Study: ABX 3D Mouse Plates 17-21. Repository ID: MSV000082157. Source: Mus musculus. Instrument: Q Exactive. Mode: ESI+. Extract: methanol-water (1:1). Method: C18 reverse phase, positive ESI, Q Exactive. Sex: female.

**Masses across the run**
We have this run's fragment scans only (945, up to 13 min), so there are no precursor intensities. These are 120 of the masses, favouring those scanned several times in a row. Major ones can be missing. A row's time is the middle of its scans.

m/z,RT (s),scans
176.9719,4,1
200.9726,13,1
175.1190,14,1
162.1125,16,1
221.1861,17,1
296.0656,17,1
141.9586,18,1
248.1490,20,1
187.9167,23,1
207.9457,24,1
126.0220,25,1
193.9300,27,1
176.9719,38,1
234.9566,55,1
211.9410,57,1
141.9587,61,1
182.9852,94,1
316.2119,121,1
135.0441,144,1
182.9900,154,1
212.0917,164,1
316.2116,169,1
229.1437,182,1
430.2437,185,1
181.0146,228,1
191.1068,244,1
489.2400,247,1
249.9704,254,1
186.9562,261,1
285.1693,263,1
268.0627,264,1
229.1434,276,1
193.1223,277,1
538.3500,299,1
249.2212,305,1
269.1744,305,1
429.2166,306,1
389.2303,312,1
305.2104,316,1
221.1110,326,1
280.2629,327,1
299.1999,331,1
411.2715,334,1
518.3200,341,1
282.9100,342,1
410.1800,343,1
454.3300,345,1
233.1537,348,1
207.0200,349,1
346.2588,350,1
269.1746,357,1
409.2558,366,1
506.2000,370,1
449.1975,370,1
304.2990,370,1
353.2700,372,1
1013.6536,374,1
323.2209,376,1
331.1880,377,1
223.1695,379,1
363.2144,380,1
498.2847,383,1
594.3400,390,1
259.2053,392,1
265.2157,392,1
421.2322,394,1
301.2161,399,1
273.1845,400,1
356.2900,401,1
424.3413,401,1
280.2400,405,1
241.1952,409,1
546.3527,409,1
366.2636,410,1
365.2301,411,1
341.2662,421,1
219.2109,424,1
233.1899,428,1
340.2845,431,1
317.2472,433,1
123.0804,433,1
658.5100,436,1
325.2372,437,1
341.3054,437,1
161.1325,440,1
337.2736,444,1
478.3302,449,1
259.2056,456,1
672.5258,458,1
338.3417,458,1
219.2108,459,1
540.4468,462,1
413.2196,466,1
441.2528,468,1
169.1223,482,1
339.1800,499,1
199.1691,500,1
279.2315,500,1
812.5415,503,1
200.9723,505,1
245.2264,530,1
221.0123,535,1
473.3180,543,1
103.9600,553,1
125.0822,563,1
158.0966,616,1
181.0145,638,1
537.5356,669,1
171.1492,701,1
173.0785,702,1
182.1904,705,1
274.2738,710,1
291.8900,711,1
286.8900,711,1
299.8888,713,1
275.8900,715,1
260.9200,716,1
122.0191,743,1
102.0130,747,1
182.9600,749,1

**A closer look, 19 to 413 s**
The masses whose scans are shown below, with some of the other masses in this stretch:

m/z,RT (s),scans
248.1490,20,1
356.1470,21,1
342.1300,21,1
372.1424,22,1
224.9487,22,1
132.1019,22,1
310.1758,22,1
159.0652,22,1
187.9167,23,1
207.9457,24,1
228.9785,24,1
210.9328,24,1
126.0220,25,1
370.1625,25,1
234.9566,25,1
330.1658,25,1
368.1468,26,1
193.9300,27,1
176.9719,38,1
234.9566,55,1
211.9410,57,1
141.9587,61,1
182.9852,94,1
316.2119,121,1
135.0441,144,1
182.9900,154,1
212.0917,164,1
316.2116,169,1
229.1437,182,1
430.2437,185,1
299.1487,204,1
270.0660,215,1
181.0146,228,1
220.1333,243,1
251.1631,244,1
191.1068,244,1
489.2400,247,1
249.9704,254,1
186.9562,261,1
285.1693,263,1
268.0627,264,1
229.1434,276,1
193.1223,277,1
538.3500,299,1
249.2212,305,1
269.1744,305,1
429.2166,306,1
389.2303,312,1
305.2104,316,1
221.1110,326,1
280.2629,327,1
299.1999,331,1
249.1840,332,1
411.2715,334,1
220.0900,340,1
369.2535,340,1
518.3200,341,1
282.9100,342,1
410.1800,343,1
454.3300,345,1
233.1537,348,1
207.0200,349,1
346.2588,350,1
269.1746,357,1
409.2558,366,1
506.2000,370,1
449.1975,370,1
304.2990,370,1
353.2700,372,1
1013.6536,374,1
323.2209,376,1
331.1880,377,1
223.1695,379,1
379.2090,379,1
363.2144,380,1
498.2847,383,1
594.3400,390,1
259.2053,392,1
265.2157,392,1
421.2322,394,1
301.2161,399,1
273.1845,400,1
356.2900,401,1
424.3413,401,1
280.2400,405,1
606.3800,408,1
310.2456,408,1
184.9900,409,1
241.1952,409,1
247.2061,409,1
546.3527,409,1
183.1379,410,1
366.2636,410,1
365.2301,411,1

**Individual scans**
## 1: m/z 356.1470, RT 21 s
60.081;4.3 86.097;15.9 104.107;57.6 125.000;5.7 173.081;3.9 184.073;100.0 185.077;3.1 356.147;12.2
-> Tentatively the lipid LPC 5:1;O (C13H26NO8P, [M+H]+). (p = 0.90).
Peak assignments:
  60.081 = C3H10N+
  86.097 = C5H12N+
  104.107 = C5H14NO+
  125.000 = C2H6O4P+
  184.073 = C5H15NO4P+
  356.147 = C13H27NO8P+ precursor

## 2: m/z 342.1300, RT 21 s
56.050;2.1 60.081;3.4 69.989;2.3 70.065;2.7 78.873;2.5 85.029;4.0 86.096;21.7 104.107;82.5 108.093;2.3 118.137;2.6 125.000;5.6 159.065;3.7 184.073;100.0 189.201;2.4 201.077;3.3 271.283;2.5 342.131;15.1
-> Likely formula C12H24NO8P ([M+H]+, ion C12H25NO8P+). (p = 0.84).
Peak assignments:
  85.029 = C4H5O2+
  86.096 = C5H12N+
  104.107 = C5H14NO+
  125.000 = C2H6O4P+
  184.073 = C5H15NO4P+
  342.131 = C12H25NO8P+ precursor
Structure candidates, most likely first:
  0.48 CC(=O)OCC(COP(=O)([O-])OCC[N+](C)(C)C)OC(C)=O as [M+H]+
  0.06 CC(=O)OC(C)C(=O)OCCOP(=O)(O)OCC[N+](C)(C)C as [M+H]+
  0.46 other

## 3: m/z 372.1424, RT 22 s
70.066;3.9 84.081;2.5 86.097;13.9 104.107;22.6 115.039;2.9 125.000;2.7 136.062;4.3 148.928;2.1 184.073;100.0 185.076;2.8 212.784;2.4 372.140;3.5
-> Likely formula C13H26NO9P ([M+H]+, ion C13H27NO9P+). (p = 0.96).
Peak assignments:
  86.097 = C5H12N+
  104.107 = C5H14NO+
  184.073 = C5H15NO4P+
  372.140 = C13H27NO9P+ precursor

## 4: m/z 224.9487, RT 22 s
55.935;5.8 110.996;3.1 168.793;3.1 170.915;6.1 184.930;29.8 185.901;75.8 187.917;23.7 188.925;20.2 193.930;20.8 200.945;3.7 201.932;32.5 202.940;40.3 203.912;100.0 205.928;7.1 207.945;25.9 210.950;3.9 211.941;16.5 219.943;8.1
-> Likely inorganic or metal-containing ion. (p = 0.80)

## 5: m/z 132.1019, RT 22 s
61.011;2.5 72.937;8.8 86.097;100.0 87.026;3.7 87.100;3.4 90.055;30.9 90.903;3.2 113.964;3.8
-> [M+H]+ of C6H13NO2; a weak lead is Leucine, CC(C)CC(N)C(=O)O or something close to it. (p = 0.55). Likely class: Carboxylic acids and derivatives.
Peak assignments:
  86.097 = C5H12N+ (loss of CH2O2)
  90.055 = C3H8NO2+ (loss of C3H6)

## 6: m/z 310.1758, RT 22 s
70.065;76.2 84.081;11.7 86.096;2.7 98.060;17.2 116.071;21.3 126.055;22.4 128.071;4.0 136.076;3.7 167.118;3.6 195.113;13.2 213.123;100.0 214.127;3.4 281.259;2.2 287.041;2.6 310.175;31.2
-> [M+H]+ of C15H23N3O4; probably Pro-Pro-Pro, O=C(O)C1CCCN1C(=O)C1CCCN1C(=O)C1CCCN1 or a near isomer. (p = 0.78). Likely class: Polypeptides.
Peak assignments:
  70.065 = C4H8N+
  84.081 = C5H10N+
  98.060 = C5H8NO+
  116.071 = C5H10NO2+
  126.055 = C6H8NO2+
  128.071 = C6H10NO2+
  195.113 = C10H15N2O2+
  213.123 = C10H17N2O3+ (loss of C5H7NO)
  310.175 = C15H24N3O4+ precursor

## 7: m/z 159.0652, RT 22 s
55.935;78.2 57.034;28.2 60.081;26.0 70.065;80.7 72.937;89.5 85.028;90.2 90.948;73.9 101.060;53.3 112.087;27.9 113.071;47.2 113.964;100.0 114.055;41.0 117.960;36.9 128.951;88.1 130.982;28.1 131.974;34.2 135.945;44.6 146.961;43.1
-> Likely inorganic or metal-containing ion. A better scan would help confirm this. (p = 0.78)

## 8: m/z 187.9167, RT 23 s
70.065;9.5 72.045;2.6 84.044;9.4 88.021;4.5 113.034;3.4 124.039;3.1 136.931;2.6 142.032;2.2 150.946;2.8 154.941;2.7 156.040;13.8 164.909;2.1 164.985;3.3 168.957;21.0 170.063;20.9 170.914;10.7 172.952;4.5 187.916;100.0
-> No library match. No confident formula.

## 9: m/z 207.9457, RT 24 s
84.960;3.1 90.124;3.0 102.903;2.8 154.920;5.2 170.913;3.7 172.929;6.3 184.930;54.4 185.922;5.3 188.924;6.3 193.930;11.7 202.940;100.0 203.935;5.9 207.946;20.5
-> Likely inorganic or metal-containing ion. (p = 0.80)

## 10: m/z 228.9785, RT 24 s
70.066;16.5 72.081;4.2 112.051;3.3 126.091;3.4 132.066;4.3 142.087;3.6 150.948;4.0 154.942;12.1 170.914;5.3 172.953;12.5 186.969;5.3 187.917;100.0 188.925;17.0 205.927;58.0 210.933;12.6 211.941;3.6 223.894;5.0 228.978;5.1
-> Likely inorganic or metal-containing ion. (p = 0.80)

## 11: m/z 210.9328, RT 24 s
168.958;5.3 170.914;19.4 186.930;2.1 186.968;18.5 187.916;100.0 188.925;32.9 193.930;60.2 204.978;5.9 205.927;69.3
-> Likely inorganic or metal-containing ion. (p = 0.80)

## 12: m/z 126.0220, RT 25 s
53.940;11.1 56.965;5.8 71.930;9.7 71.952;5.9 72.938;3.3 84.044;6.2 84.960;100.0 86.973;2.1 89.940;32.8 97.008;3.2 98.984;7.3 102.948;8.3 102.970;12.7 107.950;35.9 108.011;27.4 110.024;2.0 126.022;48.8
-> The ion is C2H8NO3S+. Some main peaks are unassigned, so the spectrum may be mixed.

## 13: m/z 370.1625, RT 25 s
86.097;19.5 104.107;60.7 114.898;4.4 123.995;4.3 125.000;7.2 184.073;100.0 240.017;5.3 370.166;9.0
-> Tentatively the lipid LPC 6:1;O (C14H28NO8P, [M+H]+). (p = 0.86).
Peak assignments:
  86.097 = C5H12N+
  104.107 = C5H14NO+
  125.000 = C2H6O4P+
  184.073 = C5H15NO4P+
  370.166 = C14H29NO8P+ precursor

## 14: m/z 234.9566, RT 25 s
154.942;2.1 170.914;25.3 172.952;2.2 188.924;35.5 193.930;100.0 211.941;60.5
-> Likely inorganic or metal-containing ion. (p = 0.80)

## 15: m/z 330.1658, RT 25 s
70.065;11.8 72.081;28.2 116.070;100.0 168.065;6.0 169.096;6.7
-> [M+H]+ of C14H23N3O6; probably Val-Asp-Pro, CC(C)C(N)C(=O)NC(CC(=O)O)C(=O)N1CCCC1C(=O)O or a near isomer. (p = 0.75).
Peak assignments:
  70.065 = C4H8N+
  72.081 = C4H10N+
  116.070 = C5H10NO2+
  168.065 = C8H10NO3+
  169.096 = C8H13N2O2+

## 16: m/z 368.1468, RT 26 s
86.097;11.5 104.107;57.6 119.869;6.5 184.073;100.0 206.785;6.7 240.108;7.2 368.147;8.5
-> Tentative composition C14H27NO8P+. Another ion of the same compound would help confirm this. (p = 0.59).
Peak assignments:
  86.097 = C5H12N+
  104.107 = C5H14NO+
  184.073 = C5H15NO4P+
  368.147 = C14H27NO8P+ precursor

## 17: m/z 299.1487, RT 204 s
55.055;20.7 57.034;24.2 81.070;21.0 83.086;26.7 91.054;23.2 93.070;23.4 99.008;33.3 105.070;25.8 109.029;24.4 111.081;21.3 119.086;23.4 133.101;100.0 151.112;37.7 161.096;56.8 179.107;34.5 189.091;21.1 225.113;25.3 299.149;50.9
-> Likely formula C15H22O6 ([M+H]+, ion C15H23O6+). (p = 0.79).
Peak assignments:
  55.055 = C4H7+
  57.034 = C3H5O+
  81.070 = C6H9+
  83.086 = C6H11+
  91.054 = C7H7+
  93.070 = C7H9+
  99.008 = C4H3O3+
  105.070 = C8H9+
  109.029 = C6H5O2+
  111.081 = C7H11O+
  119.086 = C9H11+
  133.101 = C10H13+
  151.112 = C10H15O+
  161.096 = C11H13O+
  179.107 = C11H15O2+
  189.091 = C12H13O2+
  225.113 = C12H17O4+ (loss of C3H6O2)
  299.149 = C15H23O6+ precursor

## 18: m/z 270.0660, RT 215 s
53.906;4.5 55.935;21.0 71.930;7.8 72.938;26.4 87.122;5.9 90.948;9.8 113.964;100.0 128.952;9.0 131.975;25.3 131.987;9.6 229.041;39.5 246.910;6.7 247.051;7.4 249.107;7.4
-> Reads as iron adduct ion (FeC10H18N2O3+). (p = 0.87)

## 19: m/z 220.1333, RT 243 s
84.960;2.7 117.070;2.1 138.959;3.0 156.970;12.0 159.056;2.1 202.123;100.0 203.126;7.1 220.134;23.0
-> Likely formula C13H17NO2 ([M+H]+, ion C13H18NO2+). (p = 0.79).
Peak assignments:
  202.123 = C13H16NO+ (loss of H2O)
  220.134 = C13H18NO2+ precursor

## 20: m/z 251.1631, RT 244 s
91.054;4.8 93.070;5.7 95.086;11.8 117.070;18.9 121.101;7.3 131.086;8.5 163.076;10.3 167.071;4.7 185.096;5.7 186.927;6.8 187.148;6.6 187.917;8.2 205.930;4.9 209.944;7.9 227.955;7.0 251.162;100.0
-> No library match. Ranked ion formulas (unconfirmed): C15H23O3+, score 0.16. Losses from the precursor: CH2O2 + H2O to 187.148. Fragments with one fitting formula: 131.086 C10H11+, 121.101 C9H13+, 117.070 C9H9+, 95.086 C7H11+, 93.070 C7H9+, 91.054 C7H7+. Commonly read as 91.054 (benzyl or tropylium), though other structures fit.

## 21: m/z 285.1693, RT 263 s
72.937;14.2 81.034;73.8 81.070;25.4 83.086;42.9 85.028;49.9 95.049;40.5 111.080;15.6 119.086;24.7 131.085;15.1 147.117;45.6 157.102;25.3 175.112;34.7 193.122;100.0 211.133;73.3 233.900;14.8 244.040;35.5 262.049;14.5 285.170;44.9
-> Likely formula C15H24O5 ([M+H]+, ion C15H25O5+). (p = 0.71).
Peak assignments:
  81.034 = C5H5O+
  81.070 = C6H9+
  83.086 = C6H11+
  85.028 = C4H5O2+
  95.049 = C6H7O+
  111.080 = C7H11O+
  119.086 = C9H11+
  131.085 = C10H11+
  147.117 = C11H15+
  157.102 = C12H13+
  175.112 = C12H15O+
  193.122 = C12H17O2+ (loss of C3H8O3)
  211.133 = C12H19O3+ (loss of C3H6O2)
  285.170 = C15H25O5+ precursor
Structure candidates for C15H24O5 [M+H]+, most likely first:
  0.11 O=C(CCCCCCCc1ccco1)OCC(O)CO (in silico)
  0.10 CCC=CCC1C(=O)CCC1CC(=O)OCC(O)CO
  0.79 other

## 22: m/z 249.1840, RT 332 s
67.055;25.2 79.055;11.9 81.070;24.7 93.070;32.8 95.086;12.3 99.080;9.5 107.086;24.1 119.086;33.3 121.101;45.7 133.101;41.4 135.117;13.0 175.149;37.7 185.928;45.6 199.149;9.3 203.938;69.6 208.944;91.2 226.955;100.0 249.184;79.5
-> Tentative composition C16H25O2+.

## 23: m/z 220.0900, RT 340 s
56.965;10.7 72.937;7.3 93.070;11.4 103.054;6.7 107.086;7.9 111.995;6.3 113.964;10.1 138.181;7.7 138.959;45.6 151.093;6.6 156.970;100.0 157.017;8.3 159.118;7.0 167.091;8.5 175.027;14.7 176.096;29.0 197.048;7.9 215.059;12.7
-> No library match. No confident formula. Fragments with one fitting formula: 107.086 C8H11+, 103.054 C8H7+, 93.070 C7H9+.

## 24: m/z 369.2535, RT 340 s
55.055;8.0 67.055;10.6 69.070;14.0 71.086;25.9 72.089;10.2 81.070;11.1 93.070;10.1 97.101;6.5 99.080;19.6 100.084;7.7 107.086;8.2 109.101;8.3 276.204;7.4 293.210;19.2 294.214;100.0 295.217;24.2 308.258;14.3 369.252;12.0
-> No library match. No confident formula. Fragments with one fitting formula: 109.101 C8H13+, 107.086 C8H11+, 99.080 C6H11O+, 97.101 C7H13+, 93.070 C7H9+, 81.070 C6H9+, 71.086 C5H11+, 69.070 C5H9+, 67.055 C5H7+, 55.055 C4H7+.

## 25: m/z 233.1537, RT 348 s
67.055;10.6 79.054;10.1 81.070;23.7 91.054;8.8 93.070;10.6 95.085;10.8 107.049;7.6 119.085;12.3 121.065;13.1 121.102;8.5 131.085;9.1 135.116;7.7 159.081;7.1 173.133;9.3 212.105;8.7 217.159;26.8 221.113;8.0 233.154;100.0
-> The ion is C15H21O2+. (p = 1.00).
Peak assignments:
  67.055 = C5H7+
  79.054 = C6H7+
  81.070 = C6H9+
  91.054 = C7H7+
  93.070 = C7H9+
  95.085 = C7H11+
  107.049 = C7H7O+
  119.085 = C9H11+
  121.065 = C8H9O+
  121.102 = C9H13+
  131.085 = C10H11+
  135.116 = C10H15+ (loss of C5H6O2)
  159.081 = C11H11O+ (loss of C4H10O)
  173.133 = C13H17+ (loss of C2H4O2)
  233.154 = C15H21O2+ precursor

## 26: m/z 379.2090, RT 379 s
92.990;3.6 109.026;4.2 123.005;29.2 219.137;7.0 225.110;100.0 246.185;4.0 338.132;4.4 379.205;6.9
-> Tentative composition C19H32NaO6+. (p = 0.76).
Peak assignments:
  109.026 = C4H6NaO2+
  123.005 = C4H4NaO3+
  219.137 = C12H20NaO2+
  225.110 = C10H18NaO4+
  379.205 = C19H32NaO6+ precursor

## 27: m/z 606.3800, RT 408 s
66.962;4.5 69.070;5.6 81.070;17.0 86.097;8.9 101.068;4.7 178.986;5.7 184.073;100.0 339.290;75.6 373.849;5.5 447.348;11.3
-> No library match. Ranked ion formulas (unconfirmed): C37H52NO6+, score 0.19. Fragments with one fitting formula: 86.097 C5H12N+, 81.070 C6H9+, 69.070 C5H9+.

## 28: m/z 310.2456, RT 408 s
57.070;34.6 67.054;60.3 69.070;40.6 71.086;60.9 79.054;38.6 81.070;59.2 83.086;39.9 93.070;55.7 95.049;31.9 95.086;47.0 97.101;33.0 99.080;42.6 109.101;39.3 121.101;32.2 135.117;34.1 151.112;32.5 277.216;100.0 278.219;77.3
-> Tentatively the lipid FA 18:3;O methyl ester (C19H32O3, [M+H]+). The selected precursor is its M+1 isotope peak. (p = 0.54)

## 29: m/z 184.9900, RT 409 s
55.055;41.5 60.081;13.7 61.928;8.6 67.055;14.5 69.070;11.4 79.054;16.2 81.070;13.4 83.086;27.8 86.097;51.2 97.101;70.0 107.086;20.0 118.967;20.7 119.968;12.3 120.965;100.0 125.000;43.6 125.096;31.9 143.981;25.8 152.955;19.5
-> Likely inorganic or metal-containing ion. A better scan would help confirm this. (p = 0.78)

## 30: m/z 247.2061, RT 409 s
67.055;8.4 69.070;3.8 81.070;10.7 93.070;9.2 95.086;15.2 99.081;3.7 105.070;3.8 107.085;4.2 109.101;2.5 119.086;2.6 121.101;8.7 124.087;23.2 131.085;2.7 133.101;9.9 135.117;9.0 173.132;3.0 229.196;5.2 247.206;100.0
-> The ion is C17H27O+. (p = 1.00).
Peak assignments:
  67.055 = C5H7+
  69.070 = C5H9+
  81.070 = C6H9+
  93.070 = C7H9+
  95.086 = C7H11+
  99.081 = C6H11O+
  105.070 = C8H9+
  107.085 = C8H11+
  109.101 = C8H13+
  119.086 = C9H11+
  121.101 = C9H13+
  131.085 = C10H11+
  133.101 = C10H13+
  135.117 = C10H15+
  173.132 = C13H17+ (loss of C4H10O)
  229.196 = C17H25+ (loss of H2O)
  247.206 = C17H27O+ precursor

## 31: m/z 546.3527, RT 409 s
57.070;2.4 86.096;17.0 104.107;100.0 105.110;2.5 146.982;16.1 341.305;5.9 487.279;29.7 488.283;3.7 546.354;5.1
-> Likely formula C26H54NO7P ([M+Na]+, ion C26H54NNaO7P+). (p = 0.99).
Peak assignments:
  86.096 = C5H12N+
  104.107 = C5H14NO+
  146.982 = C2H5NaO4P+
  341.305 = C21H41O3+
  487.279 = C23H45NaO7P+ (loss of C3H9N)
  546.354 = C26H54NNaO7P+ precursor

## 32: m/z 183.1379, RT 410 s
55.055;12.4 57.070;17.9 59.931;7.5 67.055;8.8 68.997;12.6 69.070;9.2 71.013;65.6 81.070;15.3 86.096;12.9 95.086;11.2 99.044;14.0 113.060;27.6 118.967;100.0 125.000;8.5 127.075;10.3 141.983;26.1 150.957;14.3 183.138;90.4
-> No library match. No confident formula. Losses from the precursor: C4H8 to 127.075. Fragments with one fitting formula: 127.075 C7H11O2+, 113.060 C6H9O2+, 99.044 C5H7O2+, 95.086 C7H11+, 81.070 C6H9+, 71.013 C3H3O2+, 69.070 C5H9+, 67.055 C5H7+, 57.070 C4H9+, 55.055 C4H7+.

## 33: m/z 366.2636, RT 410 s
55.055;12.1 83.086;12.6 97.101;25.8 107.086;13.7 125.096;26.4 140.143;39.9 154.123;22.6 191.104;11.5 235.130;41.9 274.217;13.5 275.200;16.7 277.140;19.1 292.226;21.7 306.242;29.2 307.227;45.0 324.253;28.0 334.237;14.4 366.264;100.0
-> Tentative composition C21H36NO4+. (p = 0.54).
Peak assignments:
  55.055 = C4H7+
  83.086 = C6H11+
  97.101 = C7H13+
  107.086 = C8H11+
  125.096 = C8H13O+
  140.143 = C9H18N+
  154.123 = C9H16NO+
  274.217 = C18H28NO+ (loss of C3H8O3)
  275.200 = C18H27O2+ (loss of C3H9NO2)
  292.226 = C18H30NO2+ (loss of C3H6O2)
  307.227 = C19H31O3+ (loss of C2H5NO)
  324.253 = C19H34NO3+ (loss of C2H2O)
  334.237 = C20H32NO3+ (loss of CH4O)
  366.264 = C21H36NO4+ precursor
Structure candidates for C21H35NO4 [M+H]+, most likely first:
  0.13 COC(=O)CCCCCCCC(=O)C=CC=CCCCCCNC(C)=O (in silico)
  0.87 other

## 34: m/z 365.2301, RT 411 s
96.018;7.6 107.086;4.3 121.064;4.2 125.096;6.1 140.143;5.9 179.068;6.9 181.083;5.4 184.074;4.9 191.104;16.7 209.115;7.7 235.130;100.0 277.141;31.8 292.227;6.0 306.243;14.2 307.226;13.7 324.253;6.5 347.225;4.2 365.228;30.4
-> Tentatively the lipid FA 18:2;O3 methyl ester (C19H34O5, [M+Na]+). (p = 0.61).
Peak assignments:
  107.086 = C8H11+
  121.064 = C8H9O+
  125.096 = C8H13O+
  179.068 = C8H12NaO3+
  181.083 = C8H14NaO3+
  191.104 = C10H16NaO2+
  209.115 = C10H18NaO3+
  235.130 = C12H20NaO3+
  277.141 = C14H22NaO4+ (loss of C5H12O)
  307.226 = C19H31O3+
  365.228 = C19H34NaO5+ precursor

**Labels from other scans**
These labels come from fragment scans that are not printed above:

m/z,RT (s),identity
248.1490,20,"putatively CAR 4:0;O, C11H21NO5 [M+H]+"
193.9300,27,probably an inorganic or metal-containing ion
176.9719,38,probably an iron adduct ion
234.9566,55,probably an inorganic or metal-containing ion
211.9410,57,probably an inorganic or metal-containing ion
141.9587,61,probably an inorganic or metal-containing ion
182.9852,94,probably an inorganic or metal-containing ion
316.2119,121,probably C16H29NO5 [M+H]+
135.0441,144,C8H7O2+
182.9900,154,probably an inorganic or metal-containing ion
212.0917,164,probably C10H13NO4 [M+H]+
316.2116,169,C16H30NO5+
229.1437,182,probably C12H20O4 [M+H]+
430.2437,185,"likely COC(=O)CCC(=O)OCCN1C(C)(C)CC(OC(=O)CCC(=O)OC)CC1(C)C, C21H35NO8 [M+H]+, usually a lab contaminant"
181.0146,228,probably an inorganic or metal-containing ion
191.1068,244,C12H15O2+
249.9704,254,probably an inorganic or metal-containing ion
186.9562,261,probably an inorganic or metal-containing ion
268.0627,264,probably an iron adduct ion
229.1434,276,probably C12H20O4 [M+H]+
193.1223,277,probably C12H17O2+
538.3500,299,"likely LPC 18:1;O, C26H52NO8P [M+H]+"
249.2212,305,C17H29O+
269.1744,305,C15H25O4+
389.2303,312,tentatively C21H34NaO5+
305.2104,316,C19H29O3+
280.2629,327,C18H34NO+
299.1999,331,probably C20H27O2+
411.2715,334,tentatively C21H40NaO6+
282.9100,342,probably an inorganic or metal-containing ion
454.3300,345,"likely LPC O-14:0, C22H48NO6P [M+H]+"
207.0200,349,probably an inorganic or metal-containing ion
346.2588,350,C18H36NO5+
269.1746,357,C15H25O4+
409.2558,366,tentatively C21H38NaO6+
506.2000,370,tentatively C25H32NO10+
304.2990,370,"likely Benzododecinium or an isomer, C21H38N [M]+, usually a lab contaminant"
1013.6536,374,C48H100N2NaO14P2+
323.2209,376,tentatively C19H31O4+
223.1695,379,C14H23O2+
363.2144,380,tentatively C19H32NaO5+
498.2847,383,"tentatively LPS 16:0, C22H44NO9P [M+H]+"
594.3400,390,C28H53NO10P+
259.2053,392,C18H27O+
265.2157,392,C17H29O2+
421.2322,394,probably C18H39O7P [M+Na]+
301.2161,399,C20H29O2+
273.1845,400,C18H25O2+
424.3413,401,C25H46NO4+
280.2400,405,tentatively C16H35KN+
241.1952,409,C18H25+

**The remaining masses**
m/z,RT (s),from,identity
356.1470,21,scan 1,"tentatively LPC 5:1;O, C13H26NO8P [M+H]+"
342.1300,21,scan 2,probably C12H24NO8P [M+H]+
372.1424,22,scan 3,probably C13H26NO9P [M+H]+
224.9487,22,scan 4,probably an inorganic or metal-containing ion
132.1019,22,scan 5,"tentatively Leucine or an isomer, C6H13NO2 [M+H]+"
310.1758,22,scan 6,"likely Pro-Pro-Pro or an isomer, C15H23N3O4 [M+H]+"
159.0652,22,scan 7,probably an inorganic or metal-containing ion
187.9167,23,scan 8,not assigned
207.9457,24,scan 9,probably an inorganic or metal-containing ion
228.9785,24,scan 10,probably an inorganic or metal-containing ion
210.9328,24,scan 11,probably an inorganic or metal-containing ion
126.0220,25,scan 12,probably C2H8NO3S+ (the spectrum may be mixed)
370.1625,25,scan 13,"tentatively LPC 6:1;O, C14H28NO8P [M+H]+"
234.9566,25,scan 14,probably an inorganic or metal-containing ion
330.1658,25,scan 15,"likely Val-Asp-Pro or an isomer, C14H23N3O6 [M+H]+"
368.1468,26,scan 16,tentatively C14H27NO8P+
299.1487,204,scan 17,probably C15H22O6 [M+H]+
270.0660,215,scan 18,probably an iron adduct ion
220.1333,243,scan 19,probably C13H17NO2 [M+H]+
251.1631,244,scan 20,not assigned
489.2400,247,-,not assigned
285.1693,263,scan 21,probably C15H24O5 [M+H]+
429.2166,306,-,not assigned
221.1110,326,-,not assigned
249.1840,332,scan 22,tentatively C16H25O2+
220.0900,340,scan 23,not assigned
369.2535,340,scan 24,not assigned
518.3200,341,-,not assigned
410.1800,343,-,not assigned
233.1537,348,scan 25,C15H21O2+
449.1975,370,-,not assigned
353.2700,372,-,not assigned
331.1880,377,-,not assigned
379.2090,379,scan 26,tentatively C19H32NaO6+
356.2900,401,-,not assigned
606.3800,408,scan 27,not assigned
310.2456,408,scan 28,perhaps an isotope peak of C19H33O3+
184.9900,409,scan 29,probably an inorganic or metal-containing ion
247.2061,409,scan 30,C17H27O+
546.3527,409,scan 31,probably C26H54NO7P [M+Na]+
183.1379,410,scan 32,not assigned
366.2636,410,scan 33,tentatively C21H36NO4+
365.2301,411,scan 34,"tentatively FA 18:2;O3 methyl ester, C19H34O5 [M+Na]+"